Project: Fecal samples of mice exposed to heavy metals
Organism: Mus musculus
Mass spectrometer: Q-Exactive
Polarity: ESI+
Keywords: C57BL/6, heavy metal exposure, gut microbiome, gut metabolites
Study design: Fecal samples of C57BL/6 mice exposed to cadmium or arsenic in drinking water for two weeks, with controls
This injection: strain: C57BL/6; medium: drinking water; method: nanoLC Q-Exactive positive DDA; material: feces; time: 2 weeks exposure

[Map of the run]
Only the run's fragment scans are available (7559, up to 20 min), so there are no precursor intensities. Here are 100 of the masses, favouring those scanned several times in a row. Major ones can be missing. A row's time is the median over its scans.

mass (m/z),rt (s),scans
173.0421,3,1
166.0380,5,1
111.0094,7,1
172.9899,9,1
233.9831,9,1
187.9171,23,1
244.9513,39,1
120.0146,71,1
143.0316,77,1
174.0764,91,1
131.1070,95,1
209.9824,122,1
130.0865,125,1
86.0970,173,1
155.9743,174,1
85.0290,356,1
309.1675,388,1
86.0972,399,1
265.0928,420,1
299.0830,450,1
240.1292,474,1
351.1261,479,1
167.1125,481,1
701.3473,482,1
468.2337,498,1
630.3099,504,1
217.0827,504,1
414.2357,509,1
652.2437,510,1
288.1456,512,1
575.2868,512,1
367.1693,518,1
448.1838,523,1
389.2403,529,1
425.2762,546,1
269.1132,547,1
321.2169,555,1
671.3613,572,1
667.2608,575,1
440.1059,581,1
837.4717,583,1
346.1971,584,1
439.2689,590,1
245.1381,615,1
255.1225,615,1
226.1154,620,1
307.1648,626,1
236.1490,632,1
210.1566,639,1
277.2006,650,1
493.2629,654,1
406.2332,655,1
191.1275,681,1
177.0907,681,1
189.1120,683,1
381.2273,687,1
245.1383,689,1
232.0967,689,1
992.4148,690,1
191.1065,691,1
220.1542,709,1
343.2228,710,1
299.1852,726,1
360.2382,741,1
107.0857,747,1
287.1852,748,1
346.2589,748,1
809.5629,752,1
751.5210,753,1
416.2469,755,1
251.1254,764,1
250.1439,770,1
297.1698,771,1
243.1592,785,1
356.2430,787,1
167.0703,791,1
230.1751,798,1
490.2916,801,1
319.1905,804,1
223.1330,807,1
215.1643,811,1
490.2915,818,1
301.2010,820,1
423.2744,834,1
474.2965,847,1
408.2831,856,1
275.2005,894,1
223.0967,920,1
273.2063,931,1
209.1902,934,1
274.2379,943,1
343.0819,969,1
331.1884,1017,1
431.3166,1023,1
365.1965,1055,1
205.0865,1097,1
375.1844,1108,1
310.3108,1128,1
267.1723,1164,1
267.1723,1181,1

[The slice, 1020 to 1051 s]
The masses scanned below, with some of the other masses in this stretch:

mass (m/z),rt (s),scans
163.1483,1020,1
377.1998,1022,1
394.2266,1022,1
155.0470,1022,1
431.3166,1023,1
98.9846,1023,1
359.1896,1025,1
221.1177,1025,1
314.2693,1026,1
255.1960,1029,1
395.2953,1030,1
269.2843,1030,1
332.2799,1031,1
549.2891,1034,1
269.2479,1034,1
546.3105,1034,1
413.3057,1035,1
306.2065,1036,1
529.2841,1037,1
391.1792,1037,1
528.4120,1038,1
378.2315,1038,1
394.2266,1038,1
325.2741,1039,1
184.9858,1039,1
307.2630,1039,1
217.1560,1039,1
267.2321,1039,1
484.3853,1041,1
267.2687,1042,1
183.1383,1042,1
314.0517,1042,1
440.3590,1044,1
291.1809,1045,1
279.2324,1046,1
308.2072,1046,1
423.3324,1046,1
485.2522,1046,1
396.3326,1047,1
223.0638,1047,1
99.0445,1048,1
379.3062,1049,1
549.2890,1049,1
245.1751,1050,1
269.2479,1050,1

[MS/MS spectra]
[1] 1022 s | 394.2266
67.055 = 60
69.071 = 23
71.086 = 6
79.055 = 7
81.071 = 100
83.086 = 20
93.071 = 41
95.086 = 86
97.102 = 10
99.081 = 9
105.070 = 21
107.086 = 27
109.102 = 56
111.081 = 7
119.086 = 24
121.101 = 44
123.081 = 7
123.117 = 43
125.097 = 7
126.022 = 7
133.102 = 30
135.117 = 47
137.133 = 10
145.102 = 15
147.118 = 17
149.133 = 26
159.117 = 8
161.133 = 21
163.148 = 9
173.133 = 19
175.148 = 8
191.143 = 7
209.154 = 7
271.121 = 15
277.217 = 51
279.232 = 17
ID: C18H36NO6S+; most likely C18H32O6S as [M+NH4]+. No structure assigned. (p = 0.88).
Assigned peaks:
  67.055 C5H7+
  69.071 C5H9+
  71.086 C5H11+
  79.055 C6H7+
  81.071 C6H9+
  83.086 C6H11+
  93.071 C7H9+
  95.086 C7H11+
  97.102 C7H13+
  99.081 C6H11O+
  105.070 C8H9+
  107.086 C8H11+
  109.102 C8H13+
  111.081 C7H11O+
  119.086 C9H11+
  121.101 C9H13+
  123.081 C8H11O+
  123.117 C9H15+
  125.097 C8H13O+
  133.102 C10H13+
  135.117 C10H15+
  137.133 C10H17+
  145.102 C11H13+
  147.118 C11H15+
  149.133 C11H17+
  159.117 C12H15+
  161.133 C12H17+
  163.148 C12H19+
  173.133 C13H17+
  175.148 C13H19+
  191.143 C13H19O+
  209.154 C13H21O2+
  271.121 C10H23O6S+ (loss of C8H13N)

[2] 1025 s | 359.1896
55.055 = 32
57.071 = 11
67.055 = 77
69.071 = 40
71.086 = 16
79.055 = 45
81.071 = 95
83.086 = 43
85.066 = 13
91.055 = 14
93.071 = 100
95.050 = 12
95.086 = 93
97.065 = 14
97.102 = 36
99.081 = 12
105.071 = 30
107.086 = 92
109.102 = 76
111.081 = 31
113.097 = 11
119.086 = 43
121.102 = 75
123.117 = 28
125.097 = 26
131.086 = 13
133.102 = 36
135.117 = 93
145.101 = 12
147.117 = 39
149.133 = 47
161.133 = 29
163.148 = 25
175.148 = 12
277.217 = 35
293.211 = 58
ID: Elutes with scan 1, and the two masses fit one molecule, C18H32O6S, as [M+NH4]+ there and [M+H-H2O]+ here. Without that clue: Low-mass fragments fit 163.148 C12H19+, 161.133 C12H17+, 149.133 C11H17+, 147.117 C11H15+, 145.101 C11H13+, 135.117 C10H15+, 133.102 C10H13+, 131.086 C10H11+, 125.097 C8H13O+, 123.117 C9H15+, 121.102 C9H13+, 119.086 C9H11+, 113.097 C7H13O+, 111.081 C7H11O+, 109.102 C8H13+, 107.086 C8H11+, 105.071 C8H9+, 99.081 C6H11O+, 97.102 C7H13+, 97.065 C6H9O+, 95.086 C7H11+, 95.050 C6H7O+, 93.071 C7H9+, 91.055 C7H7+, 85.066 C5H9O+, 83.086 C6H11+, 81.071 C6H9+, 79.055 C6H7+, 71.086 C5H11+, 69.071 C5H9+, 67.055 C5H7+, 57.071 C4H9+, 55.055 C4H7+. Formula candidates: C18H31O5S+ 0.15.

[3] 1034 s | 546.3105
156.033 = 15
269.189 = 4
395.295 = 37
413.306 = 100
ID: Tentative composition C27H48NO8S+.

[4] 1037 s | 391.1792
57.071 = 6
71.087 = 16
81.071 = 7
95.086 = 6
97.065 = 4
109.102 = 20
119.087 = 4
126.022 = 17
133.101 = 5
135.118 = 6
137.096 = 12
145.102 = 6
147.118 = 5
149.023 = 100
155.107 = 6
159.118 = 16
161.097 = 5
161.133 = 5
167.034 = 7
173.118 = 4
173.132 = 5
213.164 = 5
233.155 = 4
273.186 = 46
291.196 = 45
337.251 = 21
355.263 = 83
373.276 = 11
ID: Low-mass fragments fit 159.118 C12H15+, 145.102 C11H13+, 135.118 C10H15+, 133.101 C10H13+, 109.102 C8H13+, 95.086 C7H11+, 81.071 C6H9+, 71.087 C5H11+, 57.071 C4H9+.

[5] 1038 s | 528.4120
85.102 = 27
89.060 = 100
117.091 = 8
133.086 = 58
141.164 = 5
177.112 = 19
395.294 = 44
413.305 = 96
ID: C26H58NO9+; most likely C26H54O9 as [M+NH4]+. No structure assigned. (p = 0.90).
Structure candidates for C26H54O9 [M+NH4]+, most likely first:
  0.47 CCCCCCCCCCOCCOCCOCCOCCOCCOCCOCCOCCO
  0.08 CC(C)CCCCCCCOCCOCCOCCOCCOCCOCCOCCOCCO
  0.04 CCCCCC(CCC)COCCOCCOCCOCCOCCOCCOCCOCCO
  0.41 not listed
Assigned peaks:
  85.102 C6H13+
  89.060 C4H9O2+
  117.091 C6H13O2+
  133.086 C6H13O3+
  141.164 C10H21+
  177.112 C8H17O4+

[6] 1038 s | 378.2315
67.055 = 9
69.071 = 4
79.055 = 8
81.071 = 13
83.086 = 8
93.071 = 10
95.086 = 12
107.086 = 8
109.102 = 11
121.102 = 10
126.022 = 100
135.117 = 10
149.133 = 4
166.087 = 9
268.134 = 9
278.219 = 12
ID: A weak lead: FA 16:1;O amide of taurine, C18H35NO5S, [M+H]+. (p = 0.62).
Assigned peaks:
  67.055 C5H7+
  69.071 C5H9+
  79.055 C6H7+
  81.071 C6H9+
  83.086 C6H11+
  93.071 C7H9+
  95.086 C7H11+
  107.086 C8H11+
  109.102 C8H13+
  121.102 C9H13+
  126.022 C2H8NO3S+
  135.117 C10H15+
  149.133 C11H17+
  166.087 C9H12NO2+

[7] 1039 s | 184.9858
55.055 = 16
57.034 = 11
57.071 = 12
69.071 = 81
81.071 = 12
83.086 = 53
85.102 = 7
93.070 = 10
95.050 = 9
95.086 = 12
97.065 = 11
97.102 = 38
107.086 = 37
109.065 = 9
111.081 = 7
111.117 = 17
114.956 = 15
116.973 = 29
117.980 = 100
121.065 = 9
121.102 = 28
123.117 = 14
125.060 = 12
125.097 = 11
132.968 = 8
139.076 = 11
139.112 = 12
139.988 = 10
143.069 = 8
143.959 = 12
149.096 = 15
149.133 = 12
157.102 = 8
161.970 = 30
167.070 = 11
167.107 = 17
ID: Unknown.

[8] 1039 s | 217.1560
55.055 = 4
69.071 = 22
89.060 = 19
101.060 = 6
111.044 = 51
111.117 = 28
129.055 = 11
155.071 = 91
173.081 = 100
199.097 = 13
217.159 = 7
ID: The ion is C13H22NaO+. This ion alone may not settle the call. Some main peaks are unassigned, so the spectrum may be mixed.

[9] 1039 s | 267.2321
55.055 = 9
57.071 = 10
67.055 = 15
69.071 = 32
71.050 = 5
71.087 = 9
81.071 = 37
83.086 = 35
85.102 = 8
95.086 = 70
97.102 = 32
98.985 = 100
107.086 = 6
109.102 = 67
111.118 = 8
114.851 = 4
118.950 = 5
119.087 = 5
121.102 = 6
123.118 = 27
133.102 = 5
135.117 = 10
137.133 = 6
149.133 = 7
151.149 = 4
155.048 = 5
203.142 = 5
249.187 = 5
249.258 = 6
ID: C17H31O2+; most likely C17H30O2 as [M+H]+. No structure assigned. (p = 0.78).
Assigned peaks:
  55.055 C4H7+
  57.071 C4H9+
  67.055 C5H7+
  69.071 C5H9+ (loss of C12H22O2)
  71.050 C4H7O+ (loss of C13H24O)
  71.087 C5H11+ (loss of C12H20O2)
  81.071 C6H9+ (loss of C11H22O2)
  83.086 C6H11+ (loss of C11H20O2)
  85.102 C6H13+ (loss of C11H18O2)
  95.086 C7H11+ (loss of C10H20O2)
  97.102 C7H13+ (loss of C10H18O2)
  107.086 C8H11+ (loss of C9H20O2)
  109.102 C8H13+ (loss of C9H18O2)
  111.118 C8H15+ (loss of C9H16O2)
  119.087 C9H11+
  121.102 C9H13+ (loss of C8H18O2)
  123.118 C9H15+ (loss of C8H16O2)
  133.102 C10H13+
  135.117 C10H15+ (loss of C7H16O2)
  137.133 C10H17+ (loss of C7H14O2)
  149.133 C11H17+ (loss of C6H14O2)
  151.149 C11H19+ (loss of C6H12O2)

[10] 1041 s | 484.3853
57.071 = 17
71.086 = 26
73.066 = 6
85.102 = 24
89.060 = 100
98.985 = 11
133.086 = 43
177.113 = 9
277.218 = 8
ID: Tentatively CCCCCCCCCCOCCOCCOCCOCCOCCOCCOCCO or a related isomer (C24H50O8, [M+NH4]+). (p = 0.65).
Assigned peaks:
  57.071 C4H9+
  71.086 C5H11+
  73.066 C4H9O+
  85.102 C6H13+
  89.060 C4H9O2+
  133.086 C6H13O3+
  177.113 C8H17O4+

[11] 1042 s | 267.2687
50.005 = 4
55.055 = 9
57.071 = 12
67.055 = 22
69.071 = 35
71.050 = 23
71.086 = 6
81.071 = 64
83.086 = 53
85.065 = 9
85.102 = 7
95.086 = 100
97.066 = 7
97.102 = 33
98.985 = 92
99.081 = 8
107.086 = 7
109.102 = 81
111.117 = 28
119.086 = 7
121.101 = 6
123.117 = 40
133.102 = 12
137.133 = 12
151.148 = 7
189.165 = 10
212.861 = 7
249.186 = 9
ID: A weak lead: FOH 18:2, C18H34O, [M+H]+. (p = 0.52).
Assigned peaks:
  55.055 C4H7+
  57.071 C4H9+
  67.055 C5H7+
  69.071 C5H9+ (loss of C13H26O)
  71.050 C4H7O+ (loss of C14H28)
  71.086 C5H11+ (loss of C13H24O)
  81.071 C6H9+ (loss of C12H26O)
  83.086 C6H11+ (loss of C12H24O)
  85.065 C5H9O+ (loss of C13H26)
  85.102 C6H13+ (loss of C12H22O)
  95.086 C7H11+ (loss of C11H24O)
  97.066 C6H9O+ (loss of C12H26)
  97.102 C7H13+ (loss of C11H22O)
  99.081 C6H11O+ (loss of C12H24)
  107.086 C8H11+
  109.102 C8H13+ (loss of C10H22O)
  111.117 C8H15+ (loss of C10H20O)
  121.101 C9H13+
  123.117 C9H15+ (loss of C9H20O)
  137.133 C10H17+ (loss of C8H18O)
  151.148 C11H19+ (loss of C7H16O)

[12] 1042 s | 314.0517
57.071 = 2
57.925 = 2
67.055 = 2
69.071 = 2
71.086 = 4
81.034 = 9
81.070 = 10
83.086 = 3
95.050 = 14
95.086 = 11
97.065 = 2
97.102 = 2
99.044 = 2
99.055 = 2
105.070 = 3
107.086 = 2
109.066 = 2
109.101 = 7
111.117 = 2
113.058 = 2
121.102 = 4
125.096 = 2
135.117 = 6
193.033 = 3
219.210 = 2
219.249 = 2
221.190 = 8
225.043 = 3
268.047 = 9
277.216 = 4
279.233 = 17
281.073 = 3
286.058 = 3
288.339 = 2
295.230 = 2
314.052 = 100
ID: Neutral losses: CO to 286.058, CH2O2 to 268.047. Low-mass fragments fit 111.117 C8H15+, 109.101 C8H13+, 109.066 C7H9O+, 107.086 C8H11+, 105.070 C8H9+, 99.055 C4H7N2O+, 97.102 C7H13+, 95.086 C7H11+, 95.050 C6H7O+, 83.086 C6H11+, 81.070 C6H9+, 81.034 C5H5O+, 71.086 C5H11+, 69.071 C5H9+, 67.055 C5H7+, 57.071 C4H9+.

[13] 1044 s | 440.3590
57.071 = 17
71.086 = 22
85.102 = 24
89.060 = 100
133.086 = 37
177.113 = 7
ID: Tentatively CCCCCCCCCCOCCOCCOCCOCCOCCOCCO or a related isomer (C22H46O7, [M+NH4]+). (p = 0.63). Class: Organooxygen compounds.
Assigned peaks:
  57.071 C4H9+
  71.086 C5H11+
  85.102 C6H13+
  89.060 C4H9O2+
  133.086 C6H13O3+
  177.113 C8H17O4+

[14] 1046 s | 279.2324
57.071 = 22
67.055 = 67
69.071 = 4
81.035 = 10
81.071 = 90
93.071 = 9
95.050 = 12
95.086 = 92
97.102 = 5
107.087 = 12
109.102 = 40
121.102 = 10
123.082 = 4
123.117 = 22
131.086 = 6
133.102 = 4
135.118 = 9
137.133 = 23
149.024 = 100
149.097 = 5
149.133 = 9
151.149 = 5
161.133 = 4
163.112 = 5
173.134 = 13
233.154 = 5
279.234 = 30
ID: The ion is C18H31O2+. (p = 1.00).
Assigned peaks:
  57.071 C4H9+
  67.055 C5H7+
  69.071 C5H9+
  81.035 C5H5O+ (loss of C13H26O)
  81.071 C6H9+ (loss of C12H22O2)
  93.071 C7H9+ (loss of C11H22O2)
  95.050 C6H7O+ (loss of C12H24O)
  95.086 C7H11+ (loss of C11H20O2)
  97.102 C7H13+ (loss of C11H18O2)
  107.087 C8H11+ (loss of C10H20O2)
  109.102 C8H13+ (loss of C10H18O2)
  121.102 C9H13+ (loss of C9H18O2)
  123.082 C8H11O+ (loss of C10H20O)
  123.117 C9H15+ (loss of C9H16O2)
  131.086 C10H11+
  133.102 C10H13+ (loss of C8H18O2)
  135.118 C10H15+ (loss of C8H16O2)
  137.133 C10H17+ (loss of C8H14O2)
  149.097 C10H13O+ (loss of C8H18O)
  149.133 C11H17+ (loss of C7H14O2)
  151.149 C11H19+ (loss of C7H12O2)
  161.133 C12H17+ (loss of C6H14O2)
  163.112 C11H15O+ (loss of C7H16O)
  279.234 precursor

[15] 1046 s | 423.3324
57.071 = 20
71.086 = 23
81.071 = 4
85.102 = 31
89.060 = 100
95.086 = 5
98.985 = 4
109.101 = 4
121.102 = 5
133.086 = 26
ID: Comes out with scan 13, and together they fit one molecule, C22H46O7, as [M+NH4]+ there and [M+H]+ here. Tentatively CCCCCCCCCCOCCOCCOCCOCCOCCOCCO or a related isomer (C22H46O7, [M+H]+). (p = 0.58).
Assigned peaks:
  57.071 C4H9+
  71.086 C5H11+
  81.071 C6H9+
  85.102 C6H13+
  89.060 C4H9O2+
  95.086 C7H11+
  109.101 C8H13+
  121.102 C9H13+
  133.086 C6H13O3+

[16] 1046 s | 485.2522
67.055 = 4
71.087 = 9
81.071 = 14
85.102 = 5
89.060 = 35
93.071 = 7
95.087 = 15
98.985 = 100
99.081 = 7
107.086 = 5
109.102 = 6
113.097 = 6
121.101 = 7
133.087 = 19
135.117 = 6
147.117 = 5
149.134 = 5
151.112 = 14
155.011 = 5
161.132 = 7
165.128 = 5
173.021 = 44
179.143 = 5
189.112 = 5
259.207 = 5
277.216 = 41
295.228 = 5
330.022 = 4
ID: Low-mass fragments fit 165.128 C11H17O+, 161.132 C12H17+, 149.134 C11H17+, 147.117 C11H15+, 135.117 C10H15+, 133.087 C6H13O3+, 121.101 C9H13+, 113.097 C7H13O+, 109.102 C8H13+, 99.081 C6H11O+, 95.087 C7H11+, 93.071 C7H9+, 89.060 C4H9O2+, 85.102 C6H13+, 81.071 C6H9+, 71.087 C5H11+. Formula candidates: C21H42O10P+ 0.24.

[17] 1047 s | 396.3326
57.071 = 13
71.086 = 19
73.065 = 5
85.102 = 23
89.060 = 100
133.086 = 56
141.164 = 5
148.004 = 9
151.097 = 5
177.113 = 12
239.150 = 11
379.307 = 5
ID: Tentatively 2-[2-[2-[2-(2-decoxyethoxy)ethoxy]ethoxy]ethoxy]ethanol, CCCCCCCCCCOCCOCCOCCOCCOCCO or a related isomer (C20H42O6, [M+NH4]+). (p = 0.52).
Assigned peaks:
  57.071 C4H9+
  71.086 C5H11+
  73.065 C4H9O+
  85.102 C6H13+
  89.060 C4H9O2+
  133.086 C6H13O3+
  141.164 C10H21+
  151.097 C6H15O4+
  177.113 C8H17O4+
  239.150 C10H23O6+ (loss of C10H23N)
  379.307 C20H43O6+ (loss of NH3)

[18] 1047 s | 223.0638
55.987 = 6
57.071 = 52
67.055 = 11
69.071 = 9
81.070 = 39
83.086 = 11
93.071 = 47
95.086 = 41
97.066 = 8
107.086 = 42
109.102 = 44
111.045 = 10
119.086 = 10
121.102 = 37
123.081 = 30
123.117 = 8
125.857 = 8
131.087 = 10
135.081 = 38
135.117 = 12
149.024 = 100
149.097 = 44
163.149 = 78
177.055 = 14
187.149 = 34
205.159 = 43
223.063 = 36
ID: Low-mass fragments fit 131.087 C10H11+, 119.086 C9H11+, 107.086 C8H11+, 97.066 C6H9O+, 95.086 C7H11+, 93.071 C7H9+, 83.086 C6H11+, 81.070 C6H9+, 69.071 C5H9+, 67.055 C5H7+, 57.071 C4H9+.

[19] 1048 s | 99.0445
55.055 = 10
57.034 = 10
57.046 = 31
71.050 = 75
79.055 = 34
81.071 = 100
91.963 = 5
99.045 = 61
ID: The ion is C5H7O2+. A better scan would help confirm this.

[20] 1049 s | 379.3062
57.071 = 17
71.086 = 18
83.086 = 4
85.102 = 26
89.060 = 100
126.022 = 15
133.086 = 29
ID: Appears at about the same time as scan 17, and the two masses fit one molecule, C20H42O6, as [M+NH4]+ there and [M+H]+ here. Tentatively 2-[2-[2-[2-(2-decoxyethoxy)ethoxy]ethoxy]ethoxy]ethanol, CCCCCCCCCCOCCOCCOCCOCCOCCO or a related isomer (C20H42O6, [M+H]+). (p = 0.61).
Assigned peaks:
  57.071 C4H9+
  71.086 C5H11+
  83.086 C6H11+
  85.102 C6H13+
  89.060 C4H9O2+
  133.086 C6H13O3+

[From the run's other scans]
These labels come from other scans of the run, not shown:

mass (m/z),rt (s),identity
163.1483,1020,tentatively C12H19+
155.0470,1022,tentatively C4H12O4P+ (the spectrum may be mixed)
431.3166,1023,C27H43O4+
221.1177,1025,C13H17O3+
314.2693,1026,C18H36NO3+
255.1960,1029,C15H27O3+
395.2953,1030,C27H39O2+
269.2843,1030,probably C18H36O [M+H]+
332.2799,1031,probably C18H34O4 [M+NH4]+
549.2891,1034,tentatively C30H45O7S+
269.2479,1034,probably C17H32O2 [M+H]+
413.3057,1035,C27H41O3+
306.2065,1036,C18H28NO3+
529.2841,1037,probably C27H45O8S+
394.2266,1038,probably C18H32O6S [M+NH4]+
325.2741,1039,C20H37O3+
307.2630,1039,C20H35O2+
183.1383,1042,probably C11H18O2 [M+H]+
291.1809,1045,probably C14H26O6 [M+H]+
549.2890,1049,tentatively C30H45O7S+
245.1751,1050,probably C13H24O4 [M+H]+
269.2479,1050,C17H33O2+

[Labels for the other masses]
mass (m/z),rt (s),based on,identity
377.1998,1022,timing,probably [M+H]+ of the molecule that gives 394.2266 (C18H32O6S)
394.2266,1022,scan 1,probably C18H32O6S [M+NH4]+
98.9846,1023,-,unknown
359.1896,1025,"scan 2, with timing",probably [M+H-H2O]+ of the molecule that gives 394.2266 (C18H32O6S)
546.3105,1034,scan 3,tentatively C27H48NO8S+
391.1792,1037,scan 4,unknown
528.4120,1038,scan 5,probably C26H54O9 [M+NH4]+
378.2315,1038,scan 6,"tentatively FA 16:1;O amide of taurine, C18H35NO5S [M+H]+"
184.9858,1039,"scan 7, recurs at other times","unknown (perhaps background, or a peak's tail)"
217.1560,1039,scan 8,probably C13H22NaO+ (the spectrum may be mixed)
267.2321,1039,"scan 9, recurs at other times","probably C17H30O2 [M+H]+ (perhaps background, or a peak's tail)"
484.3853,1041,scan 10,"tentatively CCCCCCCCCCOCCOCCOCCOCCOCCOCCOCCO or an isomer, C24H50O8 [M+NH4]+, usually a lab contaminant"
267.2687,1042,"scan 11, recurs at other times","tentatively FOH 18:2, C18H34O [M+H]+ (perhaps background, or a peak's tail)"
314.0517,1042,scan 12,unknown
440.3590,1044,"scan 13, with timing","probably [M+NH4]+ of the molecule that gives 423.3324 (tentatively CCCCCCCCCCOCCOCCOCCOCCOCCOCCO or an isomer), usually a lab contaminant"
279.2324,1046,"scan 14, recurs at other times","C18H31O2+ (perhaps background, or a peak's tail)"
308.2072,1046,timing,probably [M+NH4]+ of the molecule that gives 291.1809 (C14H26O6)
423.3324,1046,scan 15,"tentatively CCCCCCCCCCOCCOCCOCCOCCOCCOCCO or an isomer, C22H46O7 [M+H]+, usually a lab contaminant"
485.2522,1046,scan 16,unknown
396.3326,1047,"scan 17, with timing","probably [M+NH4]+ of the molecule that gives 379.3062 (C20H42O6), usually a lab contaminant"
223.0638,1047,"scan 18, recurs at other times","unknown (perhaps background, or a peak's tail)"
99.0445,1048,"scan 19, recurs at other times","probably C5H7O2+ (perhaps background, or a peak's tail)"
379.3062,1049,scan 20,"tentatively 2-[2-[2-[2-(2-decoxyethoxy)ethoxy]ethoxy]ethoxy]ethanol or an isomer, C20H42O6 [M+H]+, usually a lab contaminant"

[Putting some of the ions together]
- At 1022 s, 3 masses probably come from one molecule, C18H32O6S: 394.2266 [M+NH4]+, 377.1998 [M+H]+ and 359.1896 [M+H-H2O]+.
- At 1045 s, 2 masses probably come from one molecule, C14H26O6: 291.1809 [M+H]+ and 308.2072 [M+NH4]+.
- At 1046 s, 2 masses probably come from one molecule, tentatively CCCCCCCCCCOCCOCCOCCOCCOCCOCCO or an isomer (C22H46O7), usually a lab contaminant: 423.3324 [M+H]+ and 440.3590 [M+NH4]+.
- At 1049 s, 2 masses probably come from one molecule, tentatively 2-[2-[2-[2-(2-decoxyethoxy)ethoxy]ethoxy]ethoxy]ethanol or an isomer (C20H42O6), usually a lab contaminant: 379.3062 [M+H]+ and 396.3326 [M+NH4]+.